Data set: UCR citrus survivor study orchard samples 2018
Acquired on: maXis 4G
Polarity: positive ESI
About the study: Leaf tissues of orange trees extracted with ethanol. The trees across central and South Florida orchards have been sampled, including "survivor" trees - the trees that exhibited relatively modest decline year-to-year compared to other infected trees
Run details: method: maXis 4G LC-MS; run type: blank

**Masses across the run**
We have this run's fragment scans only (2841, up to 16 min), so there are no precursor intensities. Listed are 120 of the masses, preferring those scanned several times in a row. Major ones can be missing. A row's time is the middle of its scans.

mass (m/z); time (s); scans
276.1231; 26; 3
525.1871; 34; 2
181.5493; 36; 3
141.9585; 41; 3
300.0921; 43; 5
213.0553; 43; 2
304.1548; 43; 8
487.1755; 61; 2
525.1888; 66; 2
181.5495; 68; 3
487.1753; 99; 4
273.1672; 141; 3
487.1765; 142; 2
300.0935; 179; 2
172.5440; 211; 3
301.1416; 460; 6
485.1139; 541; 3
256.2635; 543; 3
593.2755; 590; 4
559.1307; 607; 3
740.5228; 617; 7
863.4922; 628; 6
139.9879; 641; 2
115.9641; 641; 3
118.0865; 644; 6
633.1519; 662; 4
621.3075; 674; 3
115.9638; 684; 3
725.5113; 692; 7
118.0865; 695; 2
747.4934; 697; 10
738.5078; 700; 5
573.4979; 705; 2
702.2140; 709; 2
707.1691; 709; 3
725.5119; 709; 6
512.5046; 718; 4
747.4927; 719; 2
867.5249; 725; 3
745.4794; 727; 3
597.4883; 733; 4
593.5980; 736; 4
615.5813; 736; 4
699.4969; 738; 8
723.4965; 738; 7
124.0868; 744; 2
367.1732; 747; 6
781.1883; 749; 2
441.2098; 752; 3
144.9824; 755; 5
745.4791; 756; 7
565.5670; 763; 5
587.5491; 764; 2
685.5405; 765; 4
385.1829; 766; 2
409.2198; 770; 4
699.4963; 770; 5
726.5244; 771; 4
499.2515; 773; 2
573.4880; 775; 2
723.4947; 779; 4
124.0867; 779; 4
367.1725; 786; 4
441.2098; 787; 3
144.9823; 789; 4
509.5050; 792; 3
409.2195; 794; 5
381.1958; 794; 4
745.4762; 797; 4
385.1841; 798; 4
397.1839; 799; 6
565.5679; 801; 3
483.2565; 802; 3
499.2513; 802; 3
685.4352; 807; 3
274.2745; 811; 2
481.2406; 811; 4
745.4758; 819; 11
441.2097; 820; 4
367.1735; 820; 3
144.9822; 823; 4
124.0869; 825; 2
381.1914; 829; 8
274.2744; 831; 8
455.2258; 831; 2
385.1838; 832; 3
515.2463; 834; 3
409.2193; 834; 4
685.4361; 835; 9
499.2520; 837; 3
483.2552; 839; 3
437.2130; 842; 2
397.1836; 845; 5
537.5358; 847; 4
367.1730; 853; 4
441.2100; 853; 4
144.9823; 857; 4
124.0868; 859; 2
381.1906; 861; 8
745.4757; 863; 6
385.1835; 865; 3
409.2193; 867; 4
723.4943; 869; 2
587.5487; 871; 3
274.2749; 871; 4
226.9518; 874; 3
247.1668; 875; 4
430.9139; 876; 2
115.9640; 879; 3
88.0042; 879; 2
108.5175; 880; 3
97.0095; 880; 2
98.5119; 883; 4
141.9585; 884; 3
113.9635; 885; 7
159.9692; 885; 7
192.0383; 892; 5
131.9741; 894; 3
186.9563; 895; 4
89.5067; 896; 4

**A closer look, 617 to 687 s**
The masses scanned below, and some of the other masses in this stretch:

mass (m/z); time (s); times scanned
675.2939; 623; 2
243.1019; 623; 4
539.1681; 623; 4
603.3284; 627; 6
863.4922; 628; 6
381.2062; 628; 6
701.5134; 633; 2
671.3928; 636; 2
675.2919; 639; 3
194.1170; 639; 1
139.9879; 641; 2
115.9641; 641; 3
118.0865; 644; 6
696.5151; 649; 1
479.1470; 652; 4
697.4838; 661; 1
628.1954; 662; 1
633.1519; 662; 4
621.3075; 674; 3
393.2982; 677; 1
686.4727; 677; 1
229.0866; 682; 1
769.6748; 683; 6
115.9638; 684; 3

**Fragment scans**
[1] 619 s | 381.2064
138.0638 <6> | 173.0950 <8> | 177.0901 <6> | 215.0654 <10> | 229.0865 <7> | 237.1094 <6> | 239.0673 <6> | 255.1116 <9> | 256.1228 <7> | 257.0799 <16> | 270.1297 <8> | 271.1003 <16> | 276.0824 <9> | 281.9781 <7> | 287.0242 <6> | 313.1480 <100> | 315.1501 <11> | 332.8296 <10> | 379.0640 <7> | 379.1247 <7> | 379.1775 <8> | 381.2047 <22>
Ion formula C24H29O4+; adduct and structure open. A better scan would help confirm this. Some main peaks are unassigned, so the spectrum may be mixed.

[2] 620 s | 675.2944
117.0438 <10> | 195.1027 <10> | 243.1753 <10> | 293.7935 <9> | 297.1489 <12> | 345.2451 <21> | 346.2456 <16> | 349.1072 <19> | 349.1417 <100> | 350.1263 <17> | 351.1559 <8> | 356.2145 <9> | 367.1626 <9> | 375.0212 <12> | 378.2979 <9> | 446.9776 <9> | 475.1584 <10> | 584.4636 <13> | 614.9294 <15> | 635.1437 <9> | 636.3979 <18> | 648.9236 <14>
C40H44NaO8+; most likely C20H22O4 as [2M+Na]+. No structure assigned. This ion alone may not settle the call. (p = 0.81).
Assigned peaks:
  m/z 351.1559 C20H24NaO4+
  m/z 350.1263 C23H19NaO2+•
  m/z 349.1072 C21H17O5+
  m/z 297.1489 C19H21O3+
  m/z 243.1753 C17H23O+

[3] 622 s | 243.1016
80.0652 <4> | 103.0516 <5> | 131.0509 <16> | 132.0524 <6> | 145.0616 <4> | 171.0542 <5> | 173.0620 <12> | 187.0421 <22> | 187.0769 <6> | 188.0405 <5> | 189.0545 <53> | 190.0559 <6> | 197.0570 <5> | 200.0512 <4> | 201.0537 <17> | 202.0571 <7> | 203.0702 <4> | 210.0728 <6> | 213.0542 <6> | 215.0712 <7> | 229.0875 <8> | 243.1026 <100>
Ion formula C15H15O3+; adduct and structure open. A better scan would help confirm this.

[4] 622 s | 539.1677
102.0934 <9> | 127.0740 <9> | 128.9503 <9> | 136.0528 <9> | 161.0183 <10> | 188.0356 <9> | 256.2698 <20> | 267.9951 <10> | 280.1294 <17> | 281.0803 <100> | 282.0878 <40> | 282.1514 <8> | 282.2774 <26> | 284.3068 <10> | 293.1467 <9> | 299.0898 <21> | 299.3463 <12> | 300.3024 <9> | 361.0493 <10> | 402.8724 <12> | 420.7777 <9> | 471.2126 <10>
Best ion formula, uncertain: C30H28NaO8+. (p = 0.81).
Assigned peaks:
  m/z 282.0878 C17H14O4+•
  m/z 281.0803 C17H13O4+

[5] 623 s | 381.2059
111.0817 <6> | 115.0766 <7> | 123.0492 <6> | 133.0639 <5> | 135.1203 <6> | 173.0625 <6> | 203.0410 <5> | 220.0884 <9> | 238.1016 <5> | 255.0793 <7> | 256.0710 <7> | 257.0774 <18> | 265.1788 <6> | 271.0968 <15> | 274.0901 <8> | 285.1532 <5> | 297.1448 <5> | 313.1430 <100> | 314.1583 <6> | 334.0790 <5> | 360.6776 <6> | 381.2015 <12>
Best ion formula, uncertain: C24H29O4+. (p = 0.58).
Assigned peaks:
  m/z 381.2015 precursor
  m/z 313.1430 C19H21O4+ loss of C5H8
  m/z 271.0968 C16H15O4+
  m/z 265.1788 C16H25O3+
  m/z 133.0639 C9H9O+

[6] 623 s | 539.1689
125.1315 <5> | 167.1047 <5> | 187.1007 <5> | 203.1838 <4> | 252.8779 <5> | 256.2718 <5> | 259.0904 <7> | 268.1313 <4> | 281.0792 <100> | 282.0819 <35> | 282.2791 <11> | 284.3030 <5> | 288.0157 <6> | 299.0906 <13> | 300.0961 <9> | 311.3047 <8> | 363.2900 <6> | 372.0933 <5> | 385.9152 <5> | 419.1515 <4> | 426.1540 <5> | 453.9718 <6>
Best ion formula, uncertain: C30H28NaO8+. (p = 0.79).
Assigned peaks:
  m/z 299.0906 C17H15O5+
  m/z 167.1047 C8H16NaO2+
  m/z 125.1315 C9H17+

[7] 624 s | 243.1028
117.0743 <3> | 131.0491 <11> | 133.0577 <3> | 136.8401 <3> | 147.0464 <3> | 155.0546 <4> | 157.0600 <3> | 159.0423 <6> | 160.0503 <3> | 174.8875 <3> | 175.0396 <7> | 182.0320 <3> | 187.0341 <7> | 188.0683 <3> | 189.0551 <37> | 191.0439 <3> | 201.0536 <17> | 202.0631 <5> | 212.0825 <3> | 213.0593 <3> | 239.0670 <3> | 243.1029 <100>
Ion formula C15H15O3+; adduct and structure open. A better scan would help confirm this. (p = 0.96).
Assigned peaks:
  m/z 243.1029 precursor
  m/z 202.0631 C12H10O3+•
  m/z 201.0536 C12H9O3+ loss of C3H6
  m/z 189.0551 C11H9O3+ loss of C4H6
  m/z 175.0396 C10H7O3+ loss of C5H8
  m/z 131.0491 C9H7O+

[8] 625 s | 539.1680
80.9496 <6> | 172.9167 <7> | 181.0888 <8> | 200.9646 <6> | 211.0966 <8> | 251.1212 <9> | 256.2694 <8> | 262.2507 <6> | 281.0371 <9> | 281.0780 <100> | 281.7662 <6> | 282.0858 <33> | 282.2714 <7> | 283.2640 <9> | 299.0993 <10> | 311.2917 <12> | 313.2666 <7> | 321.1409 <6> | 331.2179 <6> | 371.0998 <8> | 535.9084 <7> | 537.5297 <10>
Best ion formula, uncertain: C30H28NaO8+. (p = 0.54).
Assigned peaks:
  m/z 282.0858 C15H15NaO4+•
  m/z 281.0780 C15H14NaO4+
  m/z 211.0966 C11H15O4+
  m/z 200.9646 C4H2NaO8+

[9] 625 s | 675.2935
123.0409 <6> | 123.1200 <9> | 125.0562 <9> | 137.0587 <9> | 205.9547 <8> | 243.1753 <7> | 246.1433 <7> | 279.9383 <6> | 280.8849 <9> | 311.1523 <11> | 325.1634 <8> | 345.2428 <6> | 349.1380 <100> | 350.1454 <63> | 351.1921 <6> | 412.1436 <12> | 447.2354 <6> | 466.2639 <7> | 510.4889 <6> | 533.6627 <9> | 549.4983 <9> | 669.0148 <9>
Best ion formula, uncertain: C40H44NaO8+. This ion alone may not settle the call.

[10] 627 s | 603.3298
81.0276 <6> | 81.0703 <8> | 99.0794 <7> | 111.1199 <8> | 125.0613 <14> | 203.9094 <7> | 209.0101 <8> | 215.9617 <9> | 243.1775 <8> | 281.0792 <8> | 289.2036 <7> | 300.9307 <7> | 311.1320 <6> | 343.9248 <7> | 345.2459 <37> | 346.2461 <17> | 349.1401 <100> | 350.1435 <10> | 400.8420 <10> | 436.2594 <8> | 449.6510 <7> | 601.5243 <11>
Small ions: 81.0703 C6H9+.

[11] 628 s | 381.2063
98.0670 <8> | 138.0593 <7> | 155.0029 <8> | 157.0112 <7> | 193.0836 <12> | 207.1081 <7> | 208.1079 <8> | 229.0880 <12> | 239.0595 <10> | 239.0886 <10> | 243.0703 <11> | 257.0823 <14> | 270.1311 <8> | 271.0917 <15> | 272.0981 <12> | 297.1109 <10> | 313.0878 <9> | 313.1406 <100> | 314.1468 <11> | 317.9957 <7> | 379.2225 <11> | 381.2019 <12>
Best ion formula, uncertain: C24H29O4+. A better scan would help confirm this.

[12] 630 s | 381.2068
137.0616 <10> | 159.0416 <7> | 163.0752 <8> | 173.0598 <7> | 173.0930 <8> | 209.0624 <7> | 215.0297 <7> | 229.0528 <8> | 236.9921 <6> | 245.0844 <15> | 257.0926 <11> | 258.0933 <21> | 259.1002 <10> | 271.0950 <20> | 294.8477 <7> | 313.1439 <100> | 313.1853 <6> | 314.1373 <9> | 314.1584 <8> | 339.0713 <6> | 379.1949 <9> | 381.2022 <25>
C24H29O4+; most likely C24H28O4 as [M+H]+. No structure assigned. A better scan would help confirm this. (p = 0.81).
Possible structures for C24H28O4 [M+H]+ (probability):
  0.39 Ponfolin, C=CC(C)(C)Oc1c2c(c(C(C)(C)C=C)c3oc(=O)ccc13)OC(C)(C)C=C2
  0.05 Clausarin, C=CC(C)(C)c1cc2c(O)c3c(c(C(C)(C)C=C)c2oc1=O)OC(C)(C)C=C3
  0.56 other
Assigned peaks:
  m/z 313.1439 C19H21O4+ loss of C5H8
  m/z 271.0950 C16H15O4+
  m/z 173.0598 C11H9O2+
  m/z 163.0752 C10H11O2+

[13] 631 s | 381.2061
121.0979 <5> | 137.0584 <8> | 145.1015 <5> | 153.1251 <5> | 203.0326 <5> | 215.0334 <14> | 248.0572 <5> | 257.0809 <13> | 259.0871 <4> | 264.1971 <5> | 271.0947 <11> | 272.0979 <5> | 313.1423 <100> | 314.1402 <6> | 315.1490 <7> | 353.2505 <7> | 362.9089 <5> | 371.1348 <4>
Best ion formula, uncertain: C24H29O4+. (p = 0.59).
Possible structures for C24H28O4 [M+H]+ (probability):
  0.13 Ponfolin, C=CC(C)(C)Oc1c2c(c(C(C)(C)C=C)c3oc(=O)ccc13)OC(C)(C)C=C2
  0.87 other
Assigned peaks:
  m/z 313.1423 C19H21O4+ loss of C5H8
  m/z 257.0809 C15H13O4+
  m/z 215.0334 C12H7O4+
  m/z 145.1015 C11H13+

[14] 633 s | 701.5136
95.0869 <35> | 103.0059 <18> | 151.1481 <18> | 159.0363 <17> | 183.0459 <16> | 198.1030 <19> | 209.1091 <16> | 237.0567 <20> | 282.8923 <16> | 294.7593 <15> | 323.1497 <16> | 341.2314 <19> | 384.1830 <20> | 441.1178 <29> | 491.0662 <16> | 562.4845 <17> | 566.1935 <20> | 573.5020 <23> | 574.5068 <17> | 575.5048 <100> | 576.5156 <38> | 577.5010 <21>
Tentatively 1-palmitoyl-2-linoleoyl-glycero-3-phosphoethanol, CCCCCC=CCC=CCCCCCCCC(=O)OC(COC(=O)CCCCCCCCCCCCCCC)COP(=O)(O)OCC or a related isomer (C39H73O8P, [M+H]+).

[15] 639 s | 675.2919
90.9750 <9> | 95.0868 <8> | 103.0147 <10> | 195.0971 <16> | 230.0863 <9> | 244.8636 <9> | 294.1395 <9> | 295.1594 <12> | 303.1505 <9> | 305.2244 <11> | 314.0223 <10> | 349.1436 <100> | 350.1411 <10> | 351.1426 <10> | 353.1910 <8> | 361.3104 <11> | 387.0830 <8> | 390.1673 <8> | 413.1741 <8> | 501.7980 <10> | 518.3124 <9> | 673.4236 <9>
Best ion formula, uncertain: C40H44NaO8+. This ion alone may not settle the call. (p = 0.59).
Assigned peaks:
  m/z 387.0830 C21H16NaO6+
  m/z 353.1910 C26H25O+
  m/z 349.1436 C22H21O4+
  m/z 103.0147 C5H4NaO+

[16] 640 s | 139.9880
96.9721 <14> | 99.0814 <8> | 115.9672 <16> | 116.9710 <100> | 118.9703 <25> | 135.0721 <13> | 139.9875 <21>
Likely inorganic or metal-containing ion. (p = 0.80)

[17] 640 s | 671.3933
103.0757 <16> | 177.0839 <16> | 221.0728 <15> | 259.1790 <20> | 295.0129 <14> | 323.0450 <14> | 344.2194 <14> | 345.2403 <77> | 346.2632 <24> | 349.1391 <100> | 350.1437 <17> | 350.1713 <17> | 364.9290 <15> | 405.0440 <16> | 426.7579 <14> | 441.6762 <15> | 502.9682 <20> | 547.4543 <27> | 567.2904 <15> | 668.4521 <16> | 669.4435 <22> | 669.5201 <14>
Best ion formula, uncertain: C38H51N6O5+. A better scan would help confirm this. (p = 0.70).
Assigned peaks:
  m/z 350.1713 C17H24N3O5+
  m/z 349.1391 C18H17N6O2+
  m/z 344.2194 C16H30N3O5+
  m/z 103.0757 C5H11O2+

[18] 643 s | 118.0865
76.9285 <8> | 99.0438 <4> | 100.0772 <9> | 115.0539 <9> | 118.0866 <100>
Best ion formula, uncertain: C5H12NO2+.

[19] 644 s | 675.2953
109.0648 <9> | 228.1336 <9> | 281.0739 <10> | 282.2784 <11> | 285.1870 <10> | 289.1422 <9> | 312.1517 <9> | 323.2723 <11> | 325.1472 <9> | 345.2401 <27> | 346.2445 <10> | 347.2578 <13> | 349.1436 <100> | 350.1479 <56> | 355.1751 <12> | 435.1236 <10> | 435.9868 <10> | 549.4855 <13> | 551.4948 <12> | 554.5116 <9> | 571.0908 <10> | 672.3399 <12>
C40H44NaO8+; most likely C20H22O4 as [2M+Na]+. No structure assigned. This ion alone may not settle the call. (p = 0.83).
Assigned peaks:
  m/z 435.1236 C28H19O5+
  m/z 355.1751 C18H27O7+
  m/z 350.1479 C20H23NaO4+•
  m/z 349.1436 C22H21O4+
  m/z 347.2578 C22H35O3+
  m/z 345.2401 C20H34NaO3+
  m/z 109.0648 C7H9O+

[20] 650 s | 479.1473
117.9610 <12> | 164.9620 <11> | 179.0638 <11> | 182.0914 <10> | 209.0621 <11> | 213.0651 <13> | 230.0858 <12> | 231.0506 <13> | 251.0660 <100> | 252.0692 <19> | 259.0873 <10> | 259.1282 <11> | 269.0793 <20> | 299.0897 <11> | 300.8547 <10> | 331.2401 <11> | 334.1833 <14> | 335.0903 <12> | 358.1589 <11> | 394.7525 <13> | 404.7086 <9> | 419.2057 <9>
Ion formula C28H24NaO6+; adduct and structure open. A better scan would help confirm this.

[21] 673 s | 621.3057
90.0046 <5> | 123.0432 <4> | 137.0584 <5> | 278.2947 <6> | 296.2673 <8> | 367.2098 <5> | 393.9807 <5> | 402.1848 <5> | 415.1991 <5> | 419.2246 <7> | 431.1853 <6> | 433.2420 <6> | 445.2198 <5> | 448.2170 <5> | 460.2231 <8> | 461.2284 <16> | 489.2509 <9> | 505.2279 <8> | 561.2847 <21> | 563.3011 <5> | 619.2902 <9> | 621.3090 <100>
C37H41N4O5+; most likely C37H40N4O5 as [M+H]+. No structure assigned. A better scan would help confirm this. (p = 0.73).
Possible structures for C37H40N4O5 [M+H]+ (probability):
  0.21 C=Cc1c(C)c2cc3nc(c4c5[nH]c(cc6nc(cc1[nH]2)C(C)=C6CC)c(C)c5C(=C)C4(O)C(=O)OC)C(CCC(=O)OCC)C3
  0.79 other
Assigned peaks:
  m/z 621.3090 precursor
  m/z 563.3011 C35H39N4O3+ loss of C2H2O2
  m/z 561.2847 C35H37N4O3+ loss of C2H4O2
  m/z 505.2279 C36H29N2O+
  m/z 460.2231 C27H30N3O4+
  m/z 448.2170 C35H28+•
  m/z 433.2420 C22H33N4O5+
  m/z 402.1848 C29H24NO+
  m/z 367.2098 C18H29N3O5+•
  m/z 137.0584 C6H7N3O+•
  m/z 123.0432 C7H7O2+

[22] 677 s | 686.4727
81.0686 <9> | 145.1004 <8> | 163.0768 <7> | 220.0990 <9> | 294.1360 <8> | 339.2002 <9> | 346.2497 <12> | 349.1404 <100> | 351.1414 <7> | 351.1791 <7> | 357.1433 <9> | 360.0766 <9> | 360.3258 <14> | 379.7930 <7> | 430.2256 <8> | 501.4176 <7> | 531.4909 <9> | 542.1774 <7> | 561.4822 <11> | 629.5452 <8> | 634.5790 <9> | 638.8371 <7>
Best ion formula, uncertain: C35H70NNaO8P+.

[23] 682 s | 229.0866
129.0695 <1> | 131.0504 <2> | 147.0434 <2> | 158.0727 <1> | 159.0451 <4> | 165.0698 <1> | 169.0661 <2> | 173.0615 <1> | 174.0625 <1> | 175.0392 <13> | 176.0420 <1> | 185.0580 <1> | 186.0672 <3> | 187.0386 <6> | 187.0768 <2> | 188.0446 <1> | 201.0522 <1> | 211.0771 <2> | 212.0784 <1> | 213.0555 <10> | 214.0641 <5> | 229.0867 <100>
Losses from the precursor: C2H2O to 187.0768, C3H6 to 187.0386, C2H4O2 to 169.0661. Ranked ion formulas (unconfirmed): C14H13O3+ 0.93. If C14H13O3+: fragments: 213.0555 C13H9O3+, 187.0386 C11H7O3+, 175.0392 C10H7O3+, 165.0698 C13H9+, 147.0434 C9H7O2+, 129.0695 C10H9+.

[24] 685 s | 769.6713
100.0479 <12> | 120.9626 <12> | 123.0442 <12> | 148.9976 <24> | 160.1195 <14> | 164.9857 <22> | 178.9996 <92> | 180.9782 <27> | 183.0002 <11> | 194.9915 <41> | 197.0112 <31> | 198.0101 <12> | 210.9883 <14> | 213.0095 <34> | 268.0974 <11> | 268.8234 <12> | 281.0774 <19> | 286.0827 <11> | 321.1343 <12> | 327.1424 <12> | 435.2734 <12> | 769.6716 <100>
Small ions: 123.0442 C7H7O2+.

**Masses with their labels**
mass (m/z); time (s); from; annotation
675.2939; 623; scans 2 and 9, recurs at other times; probably C20H22O4 [2M+Na]+ (perhaps background, or a peak's tail)
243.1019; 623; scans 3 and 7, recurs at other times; probably C15H15O3+ (perhaps background, or a peak's tail)
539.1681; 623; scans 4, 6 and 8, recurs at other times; tentatively C30H28NaO8+ (perhaps background, or a peak's tail)
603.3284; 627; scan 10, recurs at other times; no label (perhaps background, or a peak's tail)
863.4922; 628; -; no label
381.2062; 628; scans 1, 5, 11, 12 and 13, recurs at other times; probably C24H28O4 [M+H]+ (perhaps background, or a peak's tail)
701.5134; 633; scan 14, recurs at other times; tentatively 1-palmitoyl-2-linoleoyl-glycero-3-phosphoethanol or an isomer, C39H73O8P [M+H]+ (perhaps background, or a peak's tail)
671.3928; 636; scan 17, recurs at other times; tentatively C38H51N6O5+ (perhaps background, or a peak's tail)
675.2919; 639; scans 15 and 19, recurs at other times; probably C20H22O4 [2M+Na]+ (perhaps background, or a peak's tail)
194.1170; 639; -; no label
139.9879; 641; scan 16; probably an inorganic or metal-containing ion
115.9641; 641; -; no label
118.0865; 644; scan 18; tentatively C5H12NO2+
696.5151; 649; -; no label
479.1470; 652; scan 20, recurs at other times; probably C28H24NaO6+ (perhaps background, or a peak's tail)
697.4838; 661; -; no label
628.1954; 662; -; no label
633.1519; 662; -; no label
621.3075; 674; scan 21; probably C37H40N4O5 [M+H]+
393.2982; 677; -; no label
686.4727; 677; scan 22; tentatively C35H70NNaO8P+
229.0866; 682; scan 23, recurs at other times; no label (perhaps background, or a peak's tail)
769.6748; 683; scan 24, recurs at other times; no label (perhaps background, or a peak's tail)
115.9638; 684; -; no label